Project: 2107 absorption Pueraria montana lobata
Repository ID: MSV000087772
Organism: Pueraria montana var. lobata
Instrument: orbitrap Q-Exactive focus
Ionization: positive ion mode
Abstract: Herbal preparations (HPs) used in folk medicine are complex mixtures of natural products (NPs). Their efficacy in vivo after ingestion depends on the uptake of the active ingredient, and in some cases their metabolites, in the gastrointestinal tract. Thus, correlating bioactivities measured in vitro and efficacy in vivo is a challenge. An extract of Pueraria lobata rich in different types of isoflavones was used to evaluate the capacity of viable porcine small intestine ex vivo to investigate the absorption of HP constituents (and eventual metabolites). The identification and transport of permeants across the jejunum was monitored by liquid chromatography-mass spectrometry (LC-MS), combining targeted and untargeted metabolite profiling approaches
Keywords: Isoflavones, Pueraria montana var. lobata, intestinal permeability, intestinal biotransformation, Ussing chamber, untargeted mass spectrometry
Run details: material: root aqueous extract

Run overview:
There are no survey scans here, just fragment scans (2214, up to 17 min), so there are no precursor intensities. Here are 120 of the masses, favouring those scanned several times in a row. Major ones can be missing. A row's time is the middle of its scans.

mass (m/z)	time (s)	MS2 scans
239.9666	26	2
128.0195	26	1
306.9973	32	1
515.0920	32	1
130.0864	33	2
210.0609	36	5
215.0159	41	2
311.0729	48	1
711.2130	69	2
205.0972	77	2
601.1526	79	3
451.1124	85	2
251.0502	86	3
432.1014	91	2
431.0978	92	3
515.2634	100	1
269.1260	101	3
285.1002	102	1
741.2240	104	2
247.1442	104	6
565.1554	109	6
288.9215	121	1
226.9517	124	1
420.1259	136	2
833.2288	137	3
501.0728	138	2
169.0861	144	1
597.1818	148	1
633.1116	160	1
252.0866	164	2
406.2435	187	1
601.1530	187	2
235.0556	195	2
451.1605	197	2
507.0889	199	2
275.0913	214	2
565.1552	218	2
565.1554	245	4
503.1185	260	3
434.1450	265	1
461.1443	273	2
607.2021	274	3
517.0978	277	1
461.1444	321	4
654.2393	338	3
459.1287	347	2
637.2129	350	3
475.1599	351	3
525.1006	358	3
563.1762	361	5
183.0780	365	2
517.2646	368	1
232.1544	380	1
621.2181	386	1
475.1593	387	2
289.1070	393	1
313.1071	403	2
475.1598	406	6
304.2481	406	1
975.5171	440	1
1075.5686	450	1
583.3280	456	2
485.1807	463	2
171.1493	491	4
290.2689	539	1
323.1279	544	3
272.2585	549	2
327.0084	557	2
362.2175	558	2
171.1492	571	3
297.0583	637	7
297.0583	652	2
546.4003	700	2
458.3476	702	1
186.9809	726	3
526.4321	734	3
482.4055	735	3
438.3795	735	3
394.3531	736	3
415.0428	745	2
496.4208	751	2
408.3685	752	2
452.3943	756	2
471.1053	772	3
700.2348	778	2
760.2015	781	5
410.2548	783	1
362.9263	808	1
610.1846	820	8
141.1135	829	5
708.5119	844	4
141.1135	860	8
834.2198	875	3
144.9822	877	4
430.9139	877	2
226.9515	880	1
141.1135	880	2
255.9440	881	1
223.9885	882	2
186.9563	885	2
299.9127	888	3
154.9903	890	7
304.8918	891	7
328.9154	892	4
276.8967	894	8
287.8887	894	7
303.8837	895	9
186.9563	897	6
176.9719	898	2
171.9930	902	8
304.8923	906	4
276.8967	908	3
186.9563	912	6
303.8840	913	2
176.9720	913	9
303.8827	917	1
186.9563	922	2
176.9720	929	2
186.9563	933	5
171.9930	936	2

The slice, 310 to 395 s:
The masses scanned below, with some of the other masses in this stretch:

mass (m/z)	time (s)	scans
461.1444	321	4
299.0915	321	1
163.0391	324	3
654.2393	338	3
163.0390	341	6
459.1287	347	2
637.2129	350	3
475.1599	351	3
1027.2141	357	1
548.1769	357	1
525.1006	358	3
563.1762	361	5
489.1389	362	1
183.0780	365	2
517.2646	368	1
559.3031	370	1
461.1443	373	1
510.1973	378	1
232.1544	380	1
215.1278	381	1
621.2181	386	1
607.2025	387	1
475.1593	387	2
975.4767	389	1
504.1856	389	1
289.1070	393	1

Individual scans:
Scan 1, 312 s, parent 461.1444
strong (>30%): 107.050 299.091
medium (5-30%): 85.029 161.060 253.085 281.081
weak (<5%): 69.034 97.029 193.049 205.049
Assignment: Assigned ions: 299.091 C17H15O5+, 107.050 C7H7O+. Likely formula C23H24O10 ([M+H]+, ion C23H25O10+). Estimated probability 0.96.
Structure candidates for C23H24O10 [M+H]+, most likely first:
O=C1C=C(c2ccc(O)cc2OC2OC(CO)C(O)C(O)C2O)C(Cc2ccc(O)cc2)O1, p=0.05
O=c1cc(CCc2ccc(O)cc2)oc2c(OC3OC(CO)C(O)C(O)C3O)ccc(O)c12 (in silico), p=0.05
O=c1cc(CCc2ccc(O)cc2)oc2cc(OC3OC(CO)C(O)C(O)C3O)cc(O)c12, p=0.03
other, p=0.87

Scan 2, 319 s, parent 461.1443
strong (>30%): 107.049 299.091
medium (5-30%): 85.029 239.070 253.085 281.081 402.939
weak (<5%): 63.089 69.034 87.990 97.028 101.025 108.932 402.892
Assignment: The ion is C23H25O10+. Estimated probability 0.99.

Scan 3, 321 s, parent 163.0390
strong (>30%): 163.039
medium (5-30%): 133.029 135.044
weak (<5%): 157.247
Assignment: Neutral losses: CO to 135.044, CH2O to 133.029. Peaks explained: 135.044 C8H7O2+, 133.029 C8H5O2+. The ion is C9H7O3+. Estimated probability 0.97.

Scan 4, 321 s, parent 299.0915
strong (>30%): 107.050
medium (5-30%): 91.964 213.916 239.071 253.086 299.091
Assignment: Fragments: 253.086 C16H13O3+, 107.050 C7H7O+. The ion is C17H15O5+. Estimated probability 0.99.

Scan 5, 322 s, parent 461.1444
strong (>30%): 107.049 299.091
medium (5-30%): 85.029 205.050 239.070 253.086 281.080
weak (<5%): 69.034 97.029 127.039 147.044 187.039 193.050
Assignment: Assigned ions: 299.091 C17H15O5+, 281.080 C17H13O4+, 253.086 C16H13O3+, 107.049 C7H7O+. The ion is C23H25O10+. Estimated probability 0.99.

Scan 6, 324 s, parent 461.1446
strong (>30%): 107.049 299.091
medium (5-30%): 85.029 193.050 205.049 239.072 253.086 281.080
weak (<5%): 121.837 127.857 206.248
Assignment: Fragment formulas: 299.091 C17H15O5+, 253.086 C16H13O3+, 107.049 C7H7O+. The ion is C23H25O10+. Estimated probability 0.99.

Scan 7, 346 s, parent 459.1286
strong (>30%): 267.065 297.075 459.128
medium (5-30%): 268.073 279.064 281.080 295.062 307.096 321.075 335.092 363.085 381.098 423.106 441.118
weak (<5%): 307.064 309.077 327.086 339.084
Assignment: Peaks explained: 441.118 C23H21O9+, 321.075 C19H13O5+, 297.075 C17H13O5+, 267.065 C16H11O4+. Likely formula C23H22O10 ([M+H]+, ion C23H23O10+). Estimated probability 0.98.

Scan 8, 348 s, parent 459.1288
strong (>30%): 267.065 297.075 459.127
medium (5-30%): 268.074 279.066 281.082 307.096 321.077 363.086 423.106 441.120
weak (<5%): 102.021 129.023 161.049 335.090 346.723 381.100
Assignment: Assigned product ions: 363.086 C21H15O6+, 307.096 C19H15O4+, 297.075 C17H13O5+, 281.082 C17H13O4+, 279.066 C17H11O4+, 267.065 C16H11O4+. Likely formula C23H22O10 ([M+H]+, ion C23H23O10+). Estimated probability 0.97.

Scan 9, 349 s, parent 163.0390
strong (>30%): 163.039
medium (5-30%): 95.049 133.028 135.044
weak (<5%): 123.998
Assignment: Peaks explained: 135.044 C8H7O2+, 133.028 C8H5O2+. Likely formula C9H6O3 ([M+H]+, ion C9H7O3+). Estimated probability 0.93.
Structure candidates, most likely first:
4-Methylphthalic anhydride, Cc1ccc2c(c1)C(=O)OC2=O as [M+H]+, p=0.43
3-hydroxy-4-methoxy-3H-2-benzofuran-1-one, COc1cccc2c1C(O)OC2=O as [M+H-H2O]+, p=0.07
other, p=0.50

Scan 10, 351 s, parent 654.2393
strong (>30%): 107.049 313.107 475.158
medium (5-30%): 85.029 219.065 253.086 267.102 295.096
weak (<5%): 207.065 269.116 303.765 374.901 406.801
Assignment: Peaks explained: 313.107 C18H17O5+, 107.049 C7H7O+. [M+NH4]+ of C30H36O15; a weak lead is COc1ccc(C2=CC(=O)OC2Cc2ccc(OC3OC(CO)C(O)C(O)C3O)cc2)c(OC2OC(CO)C(O)C(O)C2O)c1 or something close to it. Estimated probability 0.51.

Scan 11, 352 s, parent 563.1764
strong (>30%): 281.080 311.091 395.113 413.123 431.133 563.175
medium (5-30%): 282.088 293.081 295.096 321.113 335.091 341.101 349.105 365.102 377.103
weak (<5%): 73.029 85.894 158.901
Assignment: Fragment formulas: 431.133 C22H23O9+, 311.091 C18H15O5+. Likely formula C27H30O13 ([M+H]+, ion C27H31O13+). Estimated probability 0.99.

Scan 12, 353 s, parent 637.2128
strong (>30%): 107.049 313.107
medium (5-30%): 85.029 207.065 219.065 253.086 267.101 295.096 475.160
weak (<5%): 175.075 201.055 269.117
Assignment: Likely formula C30H36O15 ([M+H]+, ion C30H37O15+). Estimated probability 0.72.
Structure candidates for C30H36O15 [M+H]+, most likely first:
COc1ccc(C2=CC(=O)OC2Cc2ccc(OC3OC(CO)C(O)C(O)C3O)cc2)c(OC2OC(CO)C(O)C(O)C2O)c1, p=0.28
other, p=0.72

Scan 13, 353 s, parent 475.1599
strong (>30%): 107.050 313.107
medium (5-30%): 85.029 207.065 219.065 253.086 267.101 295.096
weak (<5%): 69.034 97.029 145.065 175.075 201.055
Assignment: Neutral losses: C6H10O5 to 313.107, C6H12O6 to 295.096. Fragments: 313.107 C18H17O5+, 295.096 C18H15O4+, 267.101 C17H15O3+, 253.086 C16H13O3+, 219.065 C12H11O4+, 107.050 C7H7O+. [M+H]+ of C24H26O10; a weak lead is COc1ccc(C2=CC(=O)OC2Cc2ccc(O)cc2)c(OC2OC(CO)C(O)C(O)C2O)c1 or something close to it. Estimated probability 0.51.
Structure candidates for C24H26O10 [M+H]+, most likely first:
COc1ccc(C2=CC(=O)OC2Cc2ccc(O)cc2)c(OC2OC(CO)C(O)C(O)C2O)c1, p=0.27
COc1ccc(C2=CC(=O)OC2Cc2ccc(OC3OC(CO)C(O)C(O)C3O)cc2)c(O)c1, p=0.08
other, p=0.65

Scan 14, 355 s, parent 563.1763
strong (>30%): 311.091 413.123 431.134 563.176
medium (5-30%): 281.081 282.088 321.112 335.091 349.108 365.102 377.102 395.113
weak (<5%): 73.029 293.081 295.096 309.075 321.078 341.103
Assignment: Peaks explained: 431.134 C22H23O9+, 413.123 C22H21O8+, 395.113 C22H19O7+, 335.091 C20H15O5+, 311.091 C18H15O5+, 281.081 C17H13O4+. Likely formula C27H30O13 ([M+H]+, ion C27H31O13+). Estimated probability 0.99.

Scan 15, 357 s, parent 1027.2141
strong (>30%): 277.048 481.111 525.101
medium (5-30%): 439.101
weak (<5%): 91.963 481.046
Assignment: Peaks explained: 481.111 C23H22NaO10+, 439.101 C23H19O9+, 277.048 C15H10NaO4+. Ion formula probably C48H44NaO24+. Some main peaks are unassigned, so the spectrum may be mixed.

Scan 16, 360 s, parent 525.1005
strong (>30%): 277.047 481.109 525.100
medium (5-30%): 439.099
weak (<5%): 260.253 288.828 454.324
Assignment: Neutral losses: C3H2O3 to 439.099. Assigned ions: 439.099 C21H20NaO9+, 277.047 C15H10NaO4+. Likely Malonyldaidzin, O=C(O)CC(=O)OCC1OC(Oc2ccc3c(=O)c(-c4ccc(O)cc4)coc3c2)C(O)C(O)C1O or a close isomer (C24H22O12, [M+Na]+). Estimated probability 0.83.
Structure candidates for C24H22O12 [M+Na]+, most likely first:
Malonyldaidzin, O=C(O)CC(=O)OCC1OC(Oc2ccc3c(=O)c(-c4ccc(O)cc4)coc3c2)C(O)C(O)C1O, p=0.27
O=C(O)CC(=O)OCC1OC(Oc2cc(O)c3c(=O)cc(-c4ccccc4)oc3c2)C(O)C(O)C1O, p=0.14
O=C(O)CC(=O)OCC1OC(Oc2cc(O)c3c(=O)c(-c4ccccc4)coc3c2)C(O)C(O)C1O, p=0.05
O=C(O)CC(=O)OCC1OC(Oc2cccc3c(=O)c(-c4ccc(O)cc4)coc23)C(O)C(O)C1O, p=0.04
other, p=0.50

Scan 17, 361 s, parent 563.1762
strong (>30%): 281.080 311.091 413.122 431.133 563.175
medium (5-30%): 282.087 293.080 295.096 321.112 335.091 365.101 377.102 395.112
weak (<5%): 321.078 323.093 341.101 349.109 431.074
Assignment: Peaks explained: 431.133 C22H23O9+, 311.091 C18H15O5+. Likely formula C27H30O13 ([M+H]+, ion C27H31O13+). Estimated probability 0.99.

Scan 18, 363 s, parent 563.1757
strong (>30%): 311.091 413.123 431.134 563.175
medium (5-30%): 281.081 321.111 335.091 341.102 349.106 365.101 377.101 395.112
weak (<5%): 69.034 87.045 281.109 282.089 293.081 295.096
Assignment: Assigned product ions: 431.134 C22H23O9+, 311.091 C18H15O5+. Likely formula C27H30O13 ([M+H]+, ion C27H31O13+). Estimated probability 0.99.

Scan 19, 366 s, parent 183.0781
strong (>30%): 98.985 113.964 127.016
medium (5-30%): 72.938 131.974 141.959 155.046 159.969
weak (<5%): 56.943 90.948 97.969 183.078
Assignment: Peaks explained: 127.016 C2H8O4P+, 98.985 H4O4P+. Best structure, with high confidence: Triethyl phosphate, CCOP(=O)(OCC)OCC (C6H15O4P, [M+H]+). Estimated probability 0.97. Class: Organic phosphoric acids and derivatives.
Structure candidates for C6H15O4P [M+H]+, most likely first:
Triethyl phosphate, CCOP(=O)(OCC)OCC, p=0.97
other, p=0.03

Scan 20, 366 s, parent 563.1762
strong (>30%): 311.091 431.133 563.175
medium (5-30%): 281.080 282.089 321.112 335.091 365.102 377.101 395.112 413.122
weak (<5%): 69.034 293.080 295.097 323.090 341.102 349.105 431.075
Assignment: Assigned product ions: 431.133 C22H23O9+, 311.091 C18H15O5+, 281.080 C17H13O4+. Likely formula C27H30O13 ([M+H]+, ion C27H31O13+). Estimated probability 0.99.

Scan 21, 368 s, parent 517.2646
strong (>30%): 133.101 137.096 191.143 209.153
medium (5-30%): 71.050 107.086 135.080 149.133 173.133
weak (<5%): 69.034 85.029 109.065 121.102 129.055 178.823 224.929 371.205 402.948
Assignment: Peaks explained: 209.153 C13H21O2+, 191.143 C13H19O+, 149.133 C11H17+, 137.096 C9H13O+, 133.101 C10H13+, 107.086 C8H11+. The ion is C25H41O11+. Estimated probability 1.00. Class: Fatty Acyls.

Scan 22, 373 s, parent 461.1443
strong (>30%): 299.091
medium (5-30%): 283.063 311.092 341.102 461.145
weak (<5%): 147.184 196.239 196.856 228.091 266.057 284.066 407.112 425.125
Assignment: Peaks explained: 341.102 C19H17O6+, 311.092 C18H15O5+, 299.091 C17H15O5+. The ion is C23H25O10+. Estimated probability 0.98.
Structure candidates for C23H24O10 [M+H]+, most likely first:
6,4'-Dimethoxyisoflavone-7-glucoside, COc1ccc(-c2coc3cc(OC4OC(CO)C(O)C(O)C4O)c(OC)cc3c2=O)cc1, p=0.08
COc1ccc(-c2cc(=O)c3cc(OC)c(OC4OC(CO)C(O)C(O)C4O)cc3o2)cc1, p=0.06
COc1ccc(-c2coc3c(OC)cc(OC4OC(CO)C(O)C(O)C4O)cc3c2=O)cc1, p=0.06
Andrographidine C, COc1cc(OC2OC(CO)C(O)C(O)C2O)c2c(=O)cc(-c3ccccc3)oc2c1OC, p=0.03
other, p=0.77

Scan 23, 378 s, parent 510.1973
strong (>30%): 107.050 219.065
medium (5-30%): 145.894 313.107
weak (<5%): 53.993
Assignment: Fragment formulas: 313.107 C18H17O5+, 219.065 C12H11O4+, 107.050 C7H7O+. Likely formula C24H28O11 ([M+NH4]+, ion C24H32NO11+). Estimated probability 0.73.

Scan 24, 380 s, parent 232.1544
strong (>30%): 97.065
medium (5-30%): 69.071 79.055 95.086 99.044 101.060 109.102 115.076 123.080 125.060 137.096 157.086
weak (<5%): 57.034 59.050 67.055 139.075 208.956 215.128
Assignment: Peaks explained: 99.044 C5H7O2+, 97.065 C6H9O+. The ion is C11H22NO4+. Estimated probability 1.00.

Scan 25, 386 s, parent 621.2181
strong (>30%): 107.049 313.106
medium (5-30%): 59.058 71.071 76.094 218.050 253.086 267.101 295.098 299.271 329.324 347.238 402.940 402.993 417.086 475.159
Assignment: Fragment formulas: 475.159 C24H27O10+, 347.238 C25H31O+, 313.106 C18H17O5+, 267.101 C17H15O3+, 253.086 C16H13O3+, 107.049 C7H7O+. Likely formula C30H36O14 ([M+H]+, ion C30H37O14+). Estimated probability 0.74.

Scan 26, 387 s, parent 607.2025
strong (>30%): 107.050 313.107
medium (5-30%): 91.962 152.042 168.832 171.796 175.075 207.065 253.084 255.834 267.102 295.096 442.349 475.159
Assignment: Fragments: 313.107 C18H17O5+, 295.096 C18H15O4+, 267.102 C17H15O3+, 107.050 C7H7O+. The ion is C29H35O14+. Estimated probability 0.99.

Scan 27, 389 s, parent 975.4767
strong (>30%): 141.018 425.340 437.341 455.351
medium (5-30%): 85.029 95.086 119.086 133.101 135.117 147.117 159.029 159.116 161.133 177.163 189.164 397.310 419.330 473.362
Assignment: No confident formula. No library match.

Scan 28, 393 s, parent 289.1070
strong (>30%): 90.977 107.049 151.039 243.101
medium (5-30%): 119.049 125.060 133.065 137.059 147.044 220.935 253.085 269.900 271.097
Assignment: Fragments: 243.101 C15H15O3+, 151.039 C8H7O3+, 107.049 C7H7O+. Likely formula C16H16O5 ([M+H]+, ion C16H17O5+). Estimated probability 0.93.

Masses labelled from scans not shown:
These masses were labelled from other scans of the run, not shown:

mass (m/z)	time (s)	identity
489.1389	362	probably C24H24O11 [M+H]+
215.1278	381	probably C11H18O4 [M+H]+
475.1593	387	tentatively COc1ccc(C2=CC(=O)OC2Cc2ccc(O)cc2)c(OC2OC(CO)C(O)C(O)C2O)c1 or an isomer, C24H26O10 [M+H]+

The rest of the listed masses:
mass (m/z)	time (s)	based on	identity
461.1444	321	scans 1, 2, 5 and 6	probably C23H24O10 [M+H]+
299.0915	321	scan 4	C17H15O5+
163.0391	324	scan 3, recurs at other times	C9H7O3+ (perhaps background, or a peak's tail)
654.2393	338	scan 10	tentatively COc1ccc(C2=CC(=O)OC2Cc2ccc(OC3OC(CO)C(O)C(O)C3O)cc2)c(OC2OC(CO)C(O)C(O)C2O)c1 or an isomer, C30H36O15 [M+NH4]+
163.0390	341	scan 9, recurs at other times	probably C9H6O3 [M+H]+ (perhaps background, or a peak's tail)
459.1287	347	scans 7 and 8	probably C23H22O10 [M+H]+
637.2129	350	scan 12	probably C30H36O15 [M+H]+
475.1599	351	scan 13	tentatively COc1ccc(C2=CC(=O)OC2Cc2ccc(O)cc2)c(OC2OC(CO)C(O)C(O)C2O)c1 or an isomer, C24H26O10 [M+H]+
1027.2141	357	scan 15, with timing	probably [2M+Na]+ of the molecule that gives 525.1006 (likely Malonyldaidzin or an isomer)
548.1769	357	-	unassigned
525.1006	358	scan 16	likely Malonyldaidzin or an isomer, C24H22O12 [M+Na]+
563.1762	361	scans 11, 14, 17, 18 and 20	probably C27H30O13 [M+H]+
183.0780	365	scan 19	Triethyl phosphate, C6H15O4P [M+H]+, usually a lab contaminant
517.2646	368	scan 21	C25H41O11+
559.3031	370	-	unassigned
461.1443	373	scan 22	C23H25O10+
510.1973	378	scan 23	probably C24H28O11 [M+NH4]+
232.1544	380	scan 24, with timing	probably [M+NH4]+ of the molecule that gives 215.1278 (C11H18O4)
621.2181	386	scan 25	probably C30H36O14 [M+H]+
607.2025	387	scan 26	C29H35O14+
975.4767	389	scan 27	unassigned
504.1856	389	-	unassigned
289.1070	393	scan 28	probably C16H16O5 [M+H]+

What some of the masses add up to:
- At 358 s, 2 masses probably come from one molecule, likely Malonyldaidzin or an isomer (C24H22O12): 525.1006 [M+Na]+ and 1027.2141 [2M+Na]+.
- At 381 s, 2 masses probably come from one molecule, C11H18O4: 215.1278 [M+H]+ and 232.1544 [M+NH4]+.